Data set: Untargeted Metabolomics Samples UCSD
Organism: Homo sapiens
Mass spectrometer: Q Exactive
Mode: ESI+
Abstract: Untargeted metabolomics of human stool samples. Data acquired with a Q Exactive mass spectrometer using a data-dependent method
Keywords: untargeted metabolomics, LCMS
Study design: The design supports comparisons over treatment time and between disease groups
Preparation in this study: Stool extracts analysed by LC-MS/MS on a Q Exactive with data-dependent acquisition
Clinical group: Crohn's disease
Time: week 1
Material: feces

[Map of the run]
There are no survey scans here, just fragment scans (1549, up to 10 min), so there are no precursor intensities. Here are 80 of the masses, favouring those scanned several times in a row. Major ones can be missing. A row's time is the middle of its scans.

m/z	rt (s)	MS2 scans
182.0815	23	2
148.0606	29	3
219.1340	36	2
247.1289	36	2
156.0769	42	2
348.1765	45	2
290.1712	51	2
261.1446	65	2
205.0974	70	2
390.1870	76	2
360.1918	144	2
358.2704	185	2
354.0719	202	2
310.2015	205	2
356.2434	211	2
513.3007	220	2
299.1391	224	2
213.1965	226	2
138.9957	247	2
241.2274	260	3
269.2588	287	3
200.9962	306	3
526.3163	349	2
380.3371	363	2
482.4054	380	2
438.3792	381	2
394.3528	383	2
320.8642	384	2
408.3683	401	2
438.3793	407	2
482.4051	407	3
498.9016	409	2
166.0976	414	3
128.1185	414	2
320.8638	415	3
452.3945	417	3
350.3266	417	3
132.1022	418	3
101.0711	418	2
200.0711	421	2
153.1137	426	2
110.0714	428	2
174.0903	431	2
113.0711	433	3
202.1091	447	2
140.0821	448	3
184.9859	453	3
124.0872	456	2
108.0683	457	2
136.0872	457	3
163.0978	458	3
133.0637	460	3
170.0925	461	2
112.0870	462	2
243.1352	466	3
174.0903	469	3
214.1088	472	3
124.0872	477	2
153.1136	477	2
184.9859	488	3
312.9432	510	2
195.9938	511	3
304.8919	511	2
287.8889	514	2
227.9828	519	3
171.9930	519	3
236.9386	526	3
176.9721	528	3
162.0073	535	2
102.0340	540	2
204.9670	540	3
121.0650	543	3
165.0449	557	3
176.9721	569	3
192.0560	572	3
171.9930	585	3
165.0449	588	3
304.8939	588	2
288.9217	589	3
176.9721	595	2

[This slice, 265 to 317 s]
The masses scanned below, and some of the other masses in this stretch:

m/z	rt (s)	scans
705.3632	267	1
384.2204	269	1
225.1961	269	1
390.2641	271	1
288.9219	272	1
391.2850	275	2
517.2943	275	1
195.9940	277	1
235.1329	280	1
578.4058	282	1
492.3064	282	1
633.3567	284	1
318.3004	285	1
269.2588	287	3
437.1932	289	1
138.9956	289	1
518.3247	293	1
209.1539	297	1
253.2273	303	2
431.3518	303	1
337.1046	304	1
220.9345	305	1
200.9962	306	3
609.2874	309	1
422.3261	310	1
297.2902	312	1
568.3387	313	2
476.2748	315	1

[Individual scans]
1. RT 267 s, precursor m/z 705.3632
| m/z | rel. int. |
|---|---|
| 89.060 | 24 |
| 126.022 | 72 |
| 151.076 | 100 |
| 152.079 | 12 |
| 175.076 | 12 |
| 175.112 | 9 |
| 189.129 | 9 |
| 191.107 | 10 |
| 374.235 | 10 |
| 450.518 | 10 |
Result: Low-mass fragments fit 89.060 C4H9O2+. Possible markers: 89.060 (polyethylene glycol unit).

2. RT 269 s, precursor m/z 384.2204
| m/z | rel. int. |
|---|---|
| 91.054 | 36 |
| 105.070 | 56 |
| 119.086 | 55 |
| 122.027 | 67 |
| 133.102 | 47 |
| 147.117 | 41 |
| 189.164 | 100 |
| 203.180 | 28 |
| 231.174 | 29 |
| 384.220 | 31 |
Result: Likely formula C20H33NO4S ([M+H]+, ion C20H34NO4S+).
Annotated peaks: 91.054: C7H7+; 105.070: C8H9+; 119.086: C9H11+; 122.027: C3H8NO2S+; 133.102: C10H13+; 147.117: C11H15+; 189.164: C14H21+; 203.180: C15H23+; 231.174: C16H23O+; 384.220: C20H34NO4S+ (precursor)

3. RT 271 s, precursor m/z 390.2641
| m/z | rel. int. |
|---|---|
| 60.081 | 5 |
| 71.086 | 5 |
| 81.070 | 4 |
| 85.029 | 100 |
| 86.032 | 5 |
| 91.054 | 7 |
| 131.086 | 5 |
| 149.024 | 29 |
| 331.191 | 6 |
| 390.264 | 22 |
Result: The ion is C23H36NO4+. Likely class: Fatty Acyls.
Annotated peaks: 60.081: C3H10N+; 71.086: C5H11+; 81.070: C6H9+; 85.029: C4H5O2+; 91.054: C7H7+; 131.086: C10H11+; 149.024: C8H5O3+; 331.191: C20H27O4+; 390.264: C23H36NO4+ (precursor)

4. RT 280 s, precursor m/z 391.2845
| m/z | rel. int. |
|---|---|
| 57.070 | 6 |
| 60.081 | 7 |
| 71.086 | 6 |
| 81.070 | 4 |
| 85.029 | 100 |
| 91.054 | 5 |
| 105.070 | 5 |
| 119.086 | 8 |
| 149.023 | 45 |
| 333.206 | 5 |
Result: The ion is C24H39O4+.
Annotated peaks: 57.070: C4H9+; 71.086: C5H11+; 81.070: C6H9+; 85.029: C4H5O2+; 91.054: C7H7+; 105.070: C8H9+; 119.086: C9H11+; 149.023: C8H5O3+; 333.206: C20H29O4+

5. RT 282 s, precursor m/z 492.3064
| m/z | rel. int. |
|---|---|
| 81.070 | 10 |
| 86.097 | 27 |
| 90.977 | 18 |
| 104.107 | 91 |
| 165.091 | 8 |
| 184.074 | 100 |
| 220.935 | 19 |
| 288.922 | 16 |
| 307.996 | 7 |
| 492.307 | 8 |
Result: Formula candidates: C26H42N3O6+, score 0.12. Low-mass fragments fit 165.091 C10H13O2+, 104.107 C5H14NO+, 86.097 C5H12N+, 81.070 C6H9+. Possible markers: 104.107 (choline).

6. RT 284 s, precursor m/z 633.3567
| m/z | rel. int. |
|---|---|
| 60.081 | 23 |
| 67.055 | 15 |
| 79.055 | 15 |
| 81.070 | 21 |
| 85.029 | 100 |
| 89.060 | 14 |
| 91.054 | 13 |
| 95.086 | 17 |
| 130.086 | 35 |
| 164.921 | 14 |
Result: Formula candidates: C34H53N2O7S+, score 0.45. Low-mass fragments fit 130.086 C6H12NO2+, 95.086 C7H11+, 91.054 C7H7+, 89.060 C4H9O2+, 85.029 C4H5O2+, 81.070 C6H9+, 79.055 C6H7+, 67.055 C5H7+, 60.081 C3H10N+. Possible markers: 85.029 (the acylcarnitine marker).

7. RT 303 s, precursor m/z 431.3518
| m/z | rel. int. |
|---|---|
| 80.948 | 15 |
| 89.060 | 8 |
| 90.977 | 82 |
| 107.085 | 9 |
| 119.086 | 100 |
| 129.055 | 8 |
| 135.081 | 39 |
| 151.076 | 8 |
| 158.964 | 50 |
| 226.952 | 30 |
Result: Tentative composition C28H47O3+. Much of the strong signal is not assigned to this ion.

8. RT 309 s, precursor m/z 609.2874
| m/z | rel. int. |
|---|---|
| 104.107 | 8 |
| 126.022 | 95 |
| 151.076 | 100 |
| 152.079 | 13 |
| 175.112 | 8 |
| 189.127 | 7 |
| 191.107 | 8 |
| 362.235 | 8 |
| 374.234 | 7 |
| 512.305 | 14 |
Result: Low-mass fragments fit 151.076 C9H11O2+, 104.107 C5H14NO+.

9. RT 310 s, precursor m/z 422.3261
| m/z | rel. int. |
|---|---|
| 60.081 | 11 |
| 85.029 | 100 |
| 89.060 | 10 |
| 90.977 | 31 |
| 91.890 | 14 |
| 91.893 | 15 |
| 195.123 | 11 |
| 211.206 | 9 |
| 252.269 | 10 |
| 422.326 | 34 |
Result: Tentative composition C25H44NO4+. Likely class: Fatty Acyls.
Annotated peaks: 60.081: C3H10N+; 85.029: C4H5O2+; 211.206: C14H27O+; 252.269: C17H34N+; 422.326: C25H44NO4+ (precursor)

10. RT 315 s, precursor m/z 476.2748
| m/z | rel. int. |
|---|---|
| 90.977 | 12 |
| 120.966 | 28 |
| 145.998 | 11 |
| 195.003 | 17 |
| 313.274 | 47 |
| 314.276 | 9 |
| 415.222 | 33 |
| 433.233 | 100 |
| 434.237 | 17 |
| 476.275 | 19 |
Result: A weak lead: LPE 16:0, C21H44NO7P, [M+Na]+.
Annotated peaks: 145.998: C2H6NNaO3P+; 195.003: C3H9NaO6P+; 313.274: C19H37O3+; 415.222: C19H37NaO6P+; 433.233: C19H39NaO7P+; 476.275: C21H44NNaO7P+ (precursor)

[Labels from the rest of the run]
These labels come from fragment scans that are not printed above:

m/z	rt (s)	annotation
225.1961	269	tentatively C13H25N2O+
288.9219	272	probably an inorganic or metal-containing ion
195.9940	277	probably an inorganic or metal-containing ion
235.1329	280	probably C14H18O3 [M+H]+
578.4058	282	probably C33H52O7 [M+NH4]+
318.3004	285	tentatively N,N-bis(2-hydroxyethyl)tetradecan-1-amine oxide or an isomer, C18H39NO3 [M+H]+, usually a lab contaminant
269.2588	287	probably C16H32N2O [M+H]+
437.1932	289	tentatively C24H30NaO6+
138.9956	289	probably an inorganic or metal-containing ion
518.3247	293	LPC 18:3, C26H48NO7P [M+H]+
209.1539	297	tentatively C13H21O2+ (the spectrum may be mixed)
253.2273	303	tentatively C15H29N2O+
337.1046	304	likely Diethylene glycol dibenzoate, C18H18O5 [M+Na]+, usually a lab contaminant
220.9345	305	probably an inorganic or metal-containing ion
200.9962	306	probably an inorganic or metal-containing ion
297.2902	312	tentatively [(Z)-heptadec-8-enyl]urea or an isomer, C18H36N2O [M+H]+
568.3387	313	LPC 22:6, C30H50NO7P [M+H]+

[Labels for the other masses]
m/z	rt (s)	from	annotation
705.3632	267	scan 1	unknown
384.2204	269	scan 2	probably C20H33NO4S [M+H]+
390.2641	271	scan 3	C23H36NO4+
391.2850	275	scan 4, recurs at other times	C24H39O4+ (perhaps background, or a peak's tail)
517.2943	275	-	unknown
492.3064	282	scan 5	unknown
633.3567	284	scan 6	unknown
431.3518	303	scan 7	tentatively C28H47O3+ (the spectrum may be mixed)
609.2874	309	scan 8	unknown
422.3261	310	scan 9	tentatively C25H44NO4+
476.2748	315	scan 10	tentatively LPE 16:0, C21H44NO7P [M+Na]+